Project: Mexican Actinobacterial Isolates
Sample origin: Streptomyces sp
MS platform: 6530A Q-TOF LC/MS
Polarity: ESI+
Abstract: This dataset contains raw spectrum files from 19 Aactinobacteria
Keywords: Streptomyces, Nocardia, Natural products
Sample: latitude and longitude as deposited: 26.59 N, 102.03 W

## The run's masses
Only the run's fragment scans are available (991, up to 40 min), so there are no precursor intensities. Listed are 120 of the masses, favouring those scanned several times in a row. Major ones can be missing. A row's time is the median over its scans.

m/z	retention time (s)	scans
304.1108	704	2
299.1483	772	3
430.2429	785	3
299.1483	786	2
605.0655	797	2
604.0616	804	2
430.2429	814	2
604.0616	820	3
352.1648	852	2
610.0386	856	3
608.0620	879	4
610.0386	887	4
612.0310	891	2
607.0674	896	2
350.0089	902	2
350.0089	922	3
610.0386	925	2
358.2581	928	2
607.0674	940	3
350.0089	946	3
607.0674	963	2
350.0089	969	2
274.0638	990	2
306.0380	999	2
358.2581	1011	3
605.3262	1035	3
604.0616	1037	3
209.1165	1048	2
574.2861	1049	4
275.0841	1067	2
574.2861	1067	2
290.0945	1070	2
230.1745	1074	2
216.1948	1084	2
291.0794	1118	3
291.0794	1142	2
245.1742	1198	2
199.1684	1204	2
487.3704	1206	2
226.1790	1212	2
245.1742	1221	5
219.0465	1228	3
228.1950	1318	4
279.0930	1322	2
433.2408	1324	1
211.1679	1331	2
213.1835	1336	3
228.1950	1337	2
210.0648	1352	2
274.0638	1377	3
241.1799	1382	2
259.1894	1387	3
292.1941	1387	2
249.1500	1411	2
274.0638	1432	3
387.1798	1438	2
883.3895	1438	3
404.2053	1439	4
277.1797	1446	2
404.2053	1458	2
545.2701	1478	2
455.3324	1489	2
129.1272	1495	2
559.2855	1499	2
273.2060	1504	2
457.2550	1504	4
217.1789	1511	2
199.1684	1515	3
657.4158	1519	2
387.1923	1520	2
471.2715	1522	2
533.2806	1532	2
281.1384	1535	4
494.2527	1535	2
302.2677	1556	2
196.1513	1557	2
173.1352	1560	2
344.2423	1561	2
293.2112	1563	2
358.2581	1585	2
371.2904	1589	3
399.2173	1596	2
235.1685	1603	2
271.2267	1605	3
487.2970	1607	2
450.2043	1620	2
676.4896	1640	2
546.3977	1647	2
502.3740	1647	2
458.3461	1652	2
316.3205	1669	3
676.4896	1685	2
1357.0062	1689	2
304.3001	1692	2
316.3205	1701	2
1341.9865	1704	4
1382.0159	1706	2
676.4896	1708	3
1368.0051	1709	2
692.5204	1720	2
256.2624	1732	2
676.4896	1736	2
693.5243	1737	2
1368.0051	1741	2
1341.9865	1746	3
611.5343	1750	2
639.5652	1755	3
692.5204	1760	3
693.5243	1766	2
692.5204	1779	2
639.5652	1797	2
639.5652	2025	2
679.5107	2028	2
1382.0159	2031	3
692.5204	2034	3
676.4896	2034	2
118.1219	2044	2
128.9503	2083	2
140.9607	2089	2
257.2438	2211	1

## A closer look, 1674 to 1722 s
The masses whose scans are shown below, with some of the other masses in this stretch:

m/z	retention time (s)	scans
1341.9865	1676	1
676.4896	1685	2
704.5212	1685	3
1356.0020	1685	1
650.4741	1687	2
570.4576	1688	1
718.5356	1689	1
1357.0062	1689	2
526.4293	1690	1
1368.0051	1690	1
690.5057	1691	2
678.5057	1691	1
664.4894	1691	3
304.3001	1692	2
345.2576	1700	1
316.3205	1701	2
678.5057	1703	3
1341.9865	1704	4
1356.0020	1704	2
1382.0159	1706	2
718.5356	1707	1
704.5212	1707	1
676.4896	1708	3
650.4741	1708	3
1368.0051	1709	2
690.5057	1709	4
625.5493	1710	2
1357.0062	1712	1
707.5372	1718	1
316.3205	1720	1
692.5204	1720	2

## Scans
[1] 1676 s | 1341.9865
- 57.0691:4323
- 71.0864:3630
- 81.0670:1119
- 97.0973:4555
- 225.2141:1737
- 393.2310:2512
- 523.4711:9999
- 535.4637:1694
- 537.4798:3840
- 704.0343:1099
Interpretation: Best ion formula, uncertain: C74H137N2O18+. Some main peaks are unassigned, so the spectrum may be mixed.

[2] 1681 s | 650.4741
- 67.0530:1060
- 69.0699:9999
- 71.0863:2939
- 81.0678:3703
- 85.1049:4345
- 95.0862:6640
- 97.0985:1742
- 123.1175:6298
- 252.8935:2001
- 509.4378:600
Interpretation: Best ion formula, uncertain: C34H69NO8P+. Confidence 0.89. Likely class: Glycerophospholipids.
Peak assignments: 509.4378: C28H62O5P+; 123.1175: C9H15+; 95.0862: C7H11+; 81.0678: C6H9+; 71.0863: C5H11+; 69.0699: C5H9+; 67.0530: C5H7+

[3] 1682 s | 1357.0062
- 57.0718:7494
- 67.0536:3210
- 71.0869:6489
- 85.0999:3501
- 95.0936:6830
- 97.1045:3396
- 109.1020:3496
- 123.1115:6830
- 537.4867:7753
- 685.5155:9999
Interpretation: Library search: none. Formula: undetermined. Low-mass fragments fit 109.1020 C8H13+, 85.0999 C6H13+, 71.0869 C5H11+.

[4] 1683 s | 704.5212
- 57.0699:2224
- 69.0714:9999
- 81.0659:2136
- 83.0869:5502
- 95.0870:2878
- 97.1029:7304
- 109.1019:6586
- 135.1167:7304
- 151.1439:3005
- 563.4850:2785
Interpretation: Ion C38H75NO8P+, likely [M+NH4]+ of C38H71O8P; structure open. Confidence 0.78.
Peak assignments: 135.1167: C10H15+; 109.1019: C8H13+; 97.1029: C7H13+; 95.0870: C7H11+; 83.0869: C6H11+; 69.0714: C5H9+; 57.0699: C4H9+
Possible structures for C38H74NO8P [M+H]+ (probability): CCCCCCCCCCCCCCCC(=O)OCC(COP(=O)(O)OCCN)OC(=O)CCCCCCCC1CC1CCCCCC, p=0.17; something else, p=0.83

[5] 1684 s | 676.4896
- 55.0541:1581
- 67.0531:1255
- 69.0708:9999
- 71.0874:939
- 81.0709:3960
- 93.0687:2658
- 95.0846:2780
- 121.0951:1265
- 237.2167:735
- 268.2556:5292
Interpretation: Best ion formula, uncertain: C36H71NO8P+. This scan alone may not settle the call. Confidence 0.82.
Peak assignments: 95.0846: C7H11+; 93.0687: C7H9+; 81.0709: C6H9+; 69.0708: C5H9+; 67.0531: C5H7+; 55.0541: C4H7+

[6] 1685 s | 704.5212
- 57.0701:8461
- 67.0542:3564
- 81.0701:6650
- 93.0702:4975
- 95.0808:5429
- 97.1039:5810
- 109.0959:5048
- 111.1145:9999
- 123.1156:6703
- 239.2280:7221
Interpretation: Ion formula C38H75NO8P+; adduct and structure open.

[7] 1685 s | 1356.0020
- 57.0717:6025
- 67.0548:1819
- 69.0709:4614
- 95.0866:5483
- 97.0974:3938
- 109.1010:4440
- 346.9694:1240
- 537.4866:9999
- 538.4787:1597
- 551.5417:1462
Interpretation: Ion formula C72H145N2O16P2+; adduct and structure open. Confidence 0.98. Likely class: Glycerophospholipids. Another ion of the same compound would help confirm this.
Peak assignments: 109.1010: C8H13+; 95.0866: C7H11+; 69.0709: C5H9+; 67.0548: C5H7+; 57.0717: C4H9+

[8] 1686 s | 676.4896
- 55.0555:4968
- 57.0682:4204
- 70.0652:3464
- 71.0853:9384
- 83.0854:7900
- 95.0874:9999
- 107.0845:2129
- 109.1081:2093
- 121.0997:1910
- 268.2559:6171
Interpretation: Best ion formula, uncertain: C36H71NO8P+. Confidence 0.53.
Peak assignments: 121.0997: C9H13+; 107.0845: C8H11+; 83.0854: C6H11+; 71.0853: C5H11+; 70.0652: C4H8N+; 57.0682: C4H9+; 55.0555: C4H7+

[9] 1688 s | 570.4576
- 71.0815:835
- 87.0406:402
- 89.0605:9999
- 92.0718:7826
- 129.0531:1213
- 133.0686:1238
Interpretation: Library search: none. Formula: undetermined. Low-mass fragments fit 92.0718 C3H10NO2+, 89.0605 C4H9O2+. Commonly read as 89.0605 (polyethylene glycol unit), though other structures fit.

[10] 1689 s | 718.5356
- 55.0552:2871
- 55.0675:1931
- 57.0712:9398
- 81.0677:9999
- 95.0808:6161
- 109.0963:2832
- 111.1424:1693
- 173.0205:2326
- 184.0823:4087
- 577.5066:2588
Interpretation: Ion C39H77NO8P+, likely [M+NH4]+ of C39H73O8P; structure open. Some main peaks are unassigned, so the spectrum may be mixed.

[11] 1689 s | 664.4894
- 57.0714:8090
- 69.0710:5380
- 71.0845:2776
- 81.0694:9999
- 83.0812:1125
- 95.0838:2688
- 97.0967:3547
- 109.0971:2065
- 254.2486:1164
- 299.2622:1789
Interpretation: [M+H]+ of PE 30:0, C35H70NO8P. Confidence 0.94.
Peak assignments: 254.2486: C16H32NO+; 95.0838: C7H11+; 81.0694: C6H9+; 71.0845: C5H11+; 69.0710: C5H9+; 57.0714: C4H9+

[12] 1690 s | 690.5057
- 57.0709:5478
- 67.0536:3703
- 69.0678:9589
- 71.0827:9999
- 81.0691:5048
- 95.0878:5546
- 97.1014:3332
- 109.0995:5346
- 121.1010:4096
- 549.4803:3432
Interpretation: Fragments are those of a phosphatidylethanolamine. Mass fits PE 32:1, C37H72NO8P, as [M+H]+.
Peak assignments: 121.1010: C9H13+; 109.0995: C8H13+; 97.1014: C7H13+; 81.0691: C6H9+; 67.0536: C5H7+; 57.0709: C4H9+

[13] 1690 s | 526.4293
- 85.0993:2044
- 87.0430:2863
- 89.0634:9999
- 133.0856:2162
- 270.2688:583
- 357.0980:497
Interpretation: Ion C27H60NO8+, likely [M+NH4]+ of C27H56O8; structure open. Some main peaks are unassigned, so the spectrum may be mixed.

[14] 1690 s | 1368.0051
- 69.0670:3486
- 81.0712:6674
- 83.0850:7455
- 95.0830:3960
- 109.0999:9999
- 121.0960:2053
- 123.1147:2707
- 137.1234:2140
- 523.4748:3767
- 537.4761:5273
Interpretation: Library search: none. Formula: undetermined. Low-mass fragments fit 83.0850 C6H11+, 81.0712 C6H9+.

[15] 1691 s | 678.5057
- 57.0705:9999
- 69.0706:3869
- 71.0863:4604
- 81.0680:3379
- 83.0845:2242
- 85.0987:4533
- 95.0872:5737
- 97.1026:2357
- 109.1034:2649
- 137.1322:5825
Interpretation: Ion C36H73NO8P+, likely [M+H]+ of C36H72NO8P; structure open. Confidence 0.94.
Peak assignments: 137.1322: C10H17+; 97.1026: C7H13+; 95.0872: C7H11+; 83.0845: C6H11+; 81.0680: C6H9+; 71.0863: C5H11+; 69.0706: C5H9+; 57.0705: C4H9+

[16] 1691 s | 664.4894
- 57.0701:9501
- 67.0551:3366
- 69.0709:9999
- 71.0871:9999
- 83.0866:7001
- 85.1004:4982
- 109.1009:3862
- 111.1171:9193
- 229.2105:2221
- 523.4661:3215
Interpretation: phosphatidylethanolamine; PE 30:0; C35H70NO8P; [M+H]+.
Peak assignments: 111.1171: C8H15+; 109.1009: C8H13+; 85.1004: C6H13+; 83.0866: C6H11+; 71.0871: C5H11+; 69.0709: C5H9+; 67.0551: C5H7+; 57.0701: C4H9+

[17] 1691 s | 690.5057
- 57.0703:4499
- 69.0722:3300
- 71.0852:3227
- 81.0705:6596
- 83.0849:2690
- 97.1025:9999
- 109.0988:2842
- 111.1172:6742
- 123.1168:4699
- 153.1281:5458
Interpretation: Ion C37H73NO8P+, likely [M+NH4]+ of C37H69O8P; structure open. Confidence 0.90.
Peak assignments: 153.1281: C10H17O+; 123.1168: C9H15+; 111.1172: C8H15+; 97.1025: C7H13+; 83.0849: C6H11+; 81.0705: C6H9+; 71.0852: C5H11+; 57.0703: C4H9+

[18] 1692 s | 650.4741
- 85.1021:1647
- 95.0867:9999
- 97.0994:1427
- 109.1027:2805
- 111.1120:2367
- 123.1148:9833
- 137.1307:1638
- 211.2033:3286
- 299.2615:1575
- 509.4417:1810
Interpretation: Likely the lipid PA 31:1 (C34H65O8P, [M+NH4]+). Confidence 0.74.
Peak assignments: 211.2033: C14H27O+; 137.1307: C10H17+; 123.1148: C9H15+; 109.1027: C8H13+; 97.0994: C7H13+; 95.0867: C7H11+; 85.1021: C6H13+

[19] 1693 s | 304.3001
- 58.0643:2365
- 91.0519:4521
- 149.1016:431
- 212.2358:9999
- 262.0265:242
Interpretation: Ion formula C21H38N+; adduct and structure open. Confidence 1.00. Likely class: Benzene and substituted derivatives.
Peak assignments: 212.2358: C14H30N+; 58.0643: C3H8N+

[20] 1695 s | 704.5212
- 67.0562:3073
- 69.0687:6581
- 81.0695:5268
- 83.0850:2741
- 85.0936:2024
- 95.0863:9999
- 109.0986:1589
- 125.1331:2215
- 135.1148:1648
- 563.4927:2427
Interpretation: Likely the lipid PA 35:2 (C38H71O8P, [M+NH4]+). Confidence 0.75.
Peak assignments: 135.1148: C10H15+; 125.1331: C9H17+; 95.0863: C7H11+; 83.0850: C6H11+; 81.0695: C6H9+; 69.0687: C5H9+

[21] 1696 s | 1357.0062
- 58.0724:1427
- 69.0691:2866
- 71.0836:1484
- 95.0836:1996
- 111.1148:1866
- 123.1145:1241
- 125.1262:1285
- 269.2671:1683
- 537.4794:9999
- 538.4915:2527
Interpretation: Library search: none. Formula: undetermined. Low-mass fragments fit 111.1148 C8H15+, 71.0836 C5H11+, 69.0691 C5H9+.

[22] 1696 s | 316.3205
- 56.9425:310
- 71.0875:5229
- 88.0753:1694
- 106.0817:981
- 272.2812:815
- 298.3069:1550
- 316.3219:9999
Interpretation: Ion formula C19H42NO2+; adduct and structure open.

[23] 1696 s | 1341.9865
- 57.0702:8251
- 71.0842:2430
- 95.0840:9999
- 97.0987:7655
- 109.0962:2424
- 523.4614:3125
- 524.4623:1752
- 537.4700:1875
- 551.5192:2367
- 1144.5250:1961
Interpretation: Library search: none. Formula: undetermined. Low-mass fragments fit 71.0842 C5H11+, 57.0702 C4H9+.

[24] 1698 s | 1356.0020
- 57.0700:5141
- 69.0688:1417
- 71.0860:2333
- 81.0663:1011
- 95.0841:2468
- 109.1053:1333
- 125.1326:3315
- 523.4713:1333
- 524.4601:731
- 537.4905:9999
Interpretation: Ion formula C72H145N2O16P2+; adduct and structure open. Another ion of the same compound would help confirm this. Confidence 0.94.
Peak assignments: 125.1326: C9H17+; 95.0841: C7H11+; 71.0860: C5H11+; 69.0688: C5H9+; 57.0700: C4H9+

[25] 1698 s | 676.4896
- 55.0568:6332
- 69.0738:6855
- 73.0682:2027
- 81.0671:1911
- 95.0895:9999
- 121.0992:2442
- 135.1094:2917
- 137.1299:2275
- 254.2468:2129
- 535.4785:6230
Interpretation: Lipid: PE 31:1 (C36H70NO8P, [M+H]+).
Peak assignments: 535.4785: C31H68O4P+; 254.2468: C16H32NO+; 121.0992: C9H13+

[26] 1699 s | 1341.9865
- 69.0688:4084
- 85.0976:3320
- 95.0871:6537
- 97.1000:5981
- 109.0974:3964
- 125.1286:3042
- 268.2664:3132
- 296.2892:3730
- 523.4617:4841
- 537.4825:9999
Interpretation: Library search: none. Formula: undetermined. Low-mass fragments fit 97.1000 C7H13+, 95.0871 C7H11+, 69.0688 C5H9+.

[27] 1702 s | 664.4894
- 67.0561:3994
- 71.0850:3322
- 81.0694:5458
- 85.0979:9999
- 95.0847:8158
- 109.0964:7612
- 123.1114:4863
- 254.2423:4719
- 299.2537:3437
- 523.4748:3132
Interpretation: Level 3: PE 30:0 | C35H70NO8P | [M+H]+. Only the total of carbons and double bonds is known.
Peak assignments: 523.4748: C33H63O4+; 95.0847: C7H11+; 81.0694: C6H9+; 71.0850: C5H11+

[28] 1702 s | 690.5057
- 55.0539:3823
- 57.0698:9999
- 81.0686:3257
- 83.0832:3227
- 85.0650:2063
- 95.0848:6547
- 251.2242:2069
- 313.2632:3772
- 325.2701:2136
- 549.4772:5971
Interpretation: Ion C37H73NO8P+, likely [M+H]+ of C37H72NO8P; structure open. Confidence 0.81.
Peak assignments: 325.2701: C20H37O3+; 95.0848: C7H11+; 85.0650: C5H9O+; 81.0686: C6H9+; 57.0698: C4H9+; 55.0539: C4H7+

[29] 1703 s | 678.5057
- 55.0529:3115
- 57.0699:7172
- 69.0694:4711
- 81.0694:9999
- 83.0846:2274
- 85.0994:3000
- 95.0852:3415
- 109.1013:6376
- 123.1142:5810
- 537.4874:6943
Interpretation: Lipid: PE 31:0 (C36H72NO8P, [M+H]+).
Peak assignments: 537.4874: C34H65O4+; 109.1013: C8H13+; 95.0852: C7H11+; 85.0994: C6H13+; 83.0846: C6H11+; 81.0694: C6H9+; 69.0694: C5H9+; 57.0699: C4H9+; 55.0529: C4H7+

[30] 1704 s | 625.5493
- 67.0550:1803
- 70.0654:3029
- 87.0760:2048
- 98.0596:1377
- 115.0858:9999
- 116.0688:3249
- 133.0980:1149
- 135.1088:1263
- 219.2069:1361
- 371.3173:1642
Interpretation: Ion C37H73N2O5+, likely [M+H]+ of C37H72N2O5; structure open. Confidence 0.92.
Peak assignments: 371.3173: C22H43O4+; 219.2069: C11H27N2O2+; 133.0980: C5H13N2O2+; 116.0688: C5H10NO2+; 115.0858: C5H11N2O+; 98.0596: C5H8NO+; 70.0654: C4H8N+; 67.0550: C5H7+
Possible structures for C37H72N2O5 [M+H]+ (probability): Ornithine-containing lipid, CC(C)CCCCCCCCCCCC(=O)OC(CCCCCCCCCCCC(C)C)CC(=O)NC(CCCN)C(=O)O, p=0.13; something else, p=0.87

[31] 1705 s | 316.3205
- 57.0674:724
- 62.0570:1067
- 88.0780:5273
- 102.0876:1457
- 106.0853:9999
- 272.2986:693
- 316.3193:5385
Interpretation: Ion formula C19H42NO2+; adduct and structure open. This scan alone may not settle the call. Confidence 0.97.
Peak assignments: 316.3193: precursor; 106.0853: C4H12NO2+

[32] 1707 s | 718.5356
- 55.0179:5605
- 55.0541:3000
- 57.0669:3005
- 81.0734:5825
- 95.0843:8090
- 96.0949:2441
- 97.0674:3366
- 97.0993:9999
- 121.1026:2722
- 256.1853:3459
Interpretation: Ion C39H77NO8P+, likely [M+NH4]+ of C39H73O8P; structure open. Confidence 0.87.
Peak assignments: 121.1026: C9H13+; 97.0993: C7H13+; 95.0843: C7H11+; 55.0541: C4H7+; 55.0179: C3H3O+

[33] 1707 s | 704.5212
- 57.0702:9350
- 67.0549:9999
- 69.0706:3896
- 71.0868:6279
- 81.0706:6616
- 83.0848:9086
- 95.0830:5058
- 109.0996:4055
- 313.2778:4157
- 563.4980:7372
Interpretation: PE 33:1, C38H74NO8P, [M+H]+; phosphatidylethanolamine by its class-specific fragments.
Peak assignments: 109.0996: C8H13+; 83.0848: C6H11+; 81.0706: C6H9+; 71.0868: C5H11+; 69.0706: C5H9+; 67.0549: C5H7+; 57.0702: C4H9+

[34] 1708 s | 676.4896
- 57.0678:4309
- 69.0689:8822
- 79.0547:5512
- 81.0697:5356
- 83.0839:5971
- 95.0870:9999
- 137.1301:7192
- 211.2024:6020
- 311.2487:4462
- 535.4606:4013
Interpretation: Ion formula C36H71NO8P+; adduct and structure open. Confidence 1.00.
Peak assignments: 95.0870: C7H11+; 83.0839: C6H11+; 81.0697: C6H9+; 79.0547: C6H7+; 69.0689: C5H9+

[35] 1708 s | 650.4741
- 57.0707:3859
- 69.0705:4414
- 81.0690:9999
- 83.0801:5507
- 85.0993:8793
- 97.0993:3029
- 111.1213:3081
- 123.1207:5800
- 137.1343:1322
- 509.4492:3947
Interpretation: Lipid: PE 29:0 (C34H68NO8P, [M+H]+). Sum composition; the individual chains are not resolved.
Peak assignments: 97.0993: C7H13+; 85.0993: C6H13+; 81.0690: C6H9+; 69.0705: C5H9+; 57.0707: C4H9+

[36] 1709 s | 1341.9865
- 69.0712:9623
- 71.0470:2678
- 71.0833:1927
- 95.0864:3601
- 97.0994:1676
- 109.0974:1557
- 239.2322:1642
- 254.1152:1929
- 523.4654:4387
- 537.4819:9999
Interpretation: Best ion formula, uncertain: C74H137N2O18+.

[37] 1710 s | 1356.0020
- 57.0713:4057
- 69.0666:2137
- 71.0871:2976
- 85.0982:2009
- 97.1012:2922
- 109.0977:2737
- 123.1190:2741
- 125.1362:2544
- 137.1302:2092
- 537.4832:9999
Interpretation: Ion formula C72H145N2O16P2+; adduct and structure open. Another ion of the same compound would help confirm this.

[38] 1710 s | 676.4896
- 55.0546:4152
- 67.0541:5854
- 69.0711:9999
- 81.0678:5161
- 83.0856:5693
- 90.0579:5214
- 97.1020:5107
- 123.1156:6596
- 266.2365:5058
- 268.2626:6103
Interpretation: Likely the lipid PE 31:1 (C36H70NO8P, [M+H]+). This scan alone may not settle the call. Confidence 0.81.
Peak assignments: 268.2626: C17H34NO+; 123.1156: C9H15+; 97.1020: C7H13+; 83.0856: C6H11+; 81.0678: C6H9+; 69.0711: C5H9+; 67.0541: C5H7+; 55.0546: C4H7+

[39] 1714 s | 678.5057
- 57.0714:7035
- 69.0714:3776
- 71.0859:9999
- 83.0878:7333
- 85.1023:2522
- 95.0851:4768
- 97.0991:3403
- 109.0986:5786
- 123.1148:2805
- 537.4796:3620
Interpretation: [M+H]+ of PE 31:0, C36H72NO8P (rule-based lipid annotation).
Peak assignments: 123.1148: C9H15+; 97.0991: C7H13+; 95.0851: C7H11+; 85.1023: C6H13+; 71.0859: C5H11+; 69.0714: C5H9+; 57.0714: C4H9+

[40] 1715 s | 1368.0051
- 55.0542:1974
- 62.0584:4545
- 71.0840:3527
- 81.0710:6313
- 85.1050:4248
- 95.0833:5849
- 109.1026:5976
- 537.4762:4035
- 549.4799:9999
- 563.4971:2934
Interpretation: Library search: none. Formula: undetermined. Low-mass fragments fit 109.1026 C8H13+, 81.0710 C6H9+, 71.0840 C5H11+, 62.0584 C2H8NO+, 55.0542 C4H7+.

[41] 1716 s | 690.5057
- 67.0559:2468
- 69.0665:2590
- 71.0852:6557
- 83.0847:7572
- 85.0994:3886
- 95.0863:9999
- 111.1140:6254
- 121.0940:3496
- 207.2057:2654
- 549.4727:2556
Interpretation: Ion C37H73NO8P+, likely [M+H]+ of C37H72NO8P; structure open. Confidence 0.92.
Peak assignments: 95.0863: C7H11+; 85.0994: C6H13+; 83.0847: C6H11+; 71.0852: C5H11+; 67.0559: C5H7+

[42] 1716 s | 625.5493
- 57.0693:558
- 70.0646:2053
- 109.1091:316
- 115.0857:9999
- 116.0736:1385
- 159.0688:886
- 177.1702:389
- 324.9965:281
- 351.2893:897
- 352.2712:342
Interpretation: Ion C37H73N2O5+, likely [M+H]+ of C37H72N2O5; structure open. Confidence 0.95. Likely class: Carboxylic acids and derivatives.
Peak assignments: 351.2893: C22H39O3+; 115.0857: C5H11N2O+; 70.0646: C4H8N+; 57.0693: C4H9+
Possible structures for C37H72N2O5 [M+H]+ (probability): Ornithine-containing lipid, CC(C)CCCCCCCCCCCC(=O)OC(CCCCCCCCCCCC(C)C)CC(=O)NC(CCCN)C(=O)O, p=0.13; 5-amino-2-(9-decanoyloxydocosanoylamino)pentanoic acid, CCCCCCCCCCCCCC(CCCCCCCC(=O)NC(CCCN)C(=O)O)OC(=O)CCCCCCCCC, p=0.03; CCCCCCCCCCCCCCCC(=O)OC(CCCCCCCC)CCCCCCC(=O)NC(CCCN)C(=O)O, p=0.03; something else, p=0.81

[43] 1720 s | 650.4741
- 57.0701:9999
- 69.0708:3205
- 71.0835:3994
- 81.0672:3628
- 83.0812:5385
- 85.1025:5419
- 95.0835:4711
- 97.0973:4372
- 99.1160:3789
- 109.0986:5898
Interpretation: Best ion formula, uncertain: C34H69NO8P+. Confidence 0.80. Likely class: Glycerophospholipids.
Peak assignments: 99.1160: C7H15+; 95.0835: C7H11+; 85.1025: C6H13+; 71.0835: C5H11+; 69.0708: C5H9+; 57.0701: C4H9+

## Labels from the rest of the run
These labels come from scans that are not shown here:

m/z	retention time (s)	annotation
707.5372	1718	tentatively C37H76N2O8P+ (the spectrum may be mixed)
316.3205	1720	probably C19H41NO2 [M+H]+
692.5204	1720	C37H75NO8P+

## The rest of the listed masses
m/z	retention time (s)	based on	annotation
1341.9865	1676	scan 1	tentatively C74H137N2O18+ (the spectrum may be mixed)
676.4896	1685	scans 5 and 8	tentatively C36H71NO8P+
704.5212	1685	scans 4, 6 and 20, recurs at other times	likely PA 35:2, C38H71O8P [M+NH4]+ (perhaps background, or a peak's tail)
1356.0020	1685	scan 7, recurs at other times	probably C72H145N2O16P2+ (perhaps background, or a peak's tail)
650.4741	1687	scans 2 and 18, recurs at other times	likely PA 31:1, C34H65O8P [M+NH4]+ (perhaps background, or a peak's tail)
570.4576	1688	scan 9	unknown
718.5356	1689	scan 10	probably C39H73O8P [M+NH4]+ (the spectrum may be mixed)
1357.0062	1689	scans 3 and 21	unknown
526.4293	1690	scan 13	probably C27H56O8 [M+NH4]+ (the spectrum may be mixed)
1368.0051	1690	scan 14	unknown
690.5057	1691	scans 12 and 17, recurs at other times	PE 32:1, C37H72NO8P [M+H]+ (perhaps background, or a peak's tail)
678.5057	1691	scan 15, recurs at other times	probably C36H72NO8P [M+H]+ (perhaps background, or a peak's tail)
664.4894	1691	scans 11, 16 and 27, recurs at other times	PE 30:0, C35H70NO8P [M+H]+ (perhaps background, or a peak's tail)
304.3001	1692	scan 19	C21H38N+
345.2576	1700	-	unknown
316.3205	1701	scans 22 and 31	probably C19H42NO2+
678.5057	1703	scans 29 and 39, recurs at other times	PE 31:0, C36H72NO8P [M+H]+ (perhaps background, or a peak's tail)
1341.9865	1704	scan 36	tentatively C74H137N2O18+
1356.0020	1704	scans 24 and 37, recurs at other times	probably C72H145N2O16P2+ (perhaps background, or a peak's tail)
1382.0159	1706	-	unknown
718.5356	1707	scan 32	probably C39H73O8P [M+NH4]+
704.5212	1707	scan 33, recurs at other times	PE 33:1, C38H74NO8P [M+H]+ (perhaps background, or a peak's tail)
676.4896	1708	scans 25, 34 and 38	PE 31:1, C36H70NO8P [M+H]+
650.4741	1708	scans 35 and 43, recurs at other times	PE 29:0, C34H68NO8P [M+H]+ (perhaps background, or a peak's tail)
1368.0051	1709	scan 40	unknown
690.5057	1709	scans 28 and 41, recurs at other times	probably C37H72NO8P [M+H]+ (perhaps background, or a peak's tail)
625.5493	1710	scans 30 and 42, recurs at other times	probably C37H72N2O5 [M+H]+ (perhaps background, or a peak's tail)
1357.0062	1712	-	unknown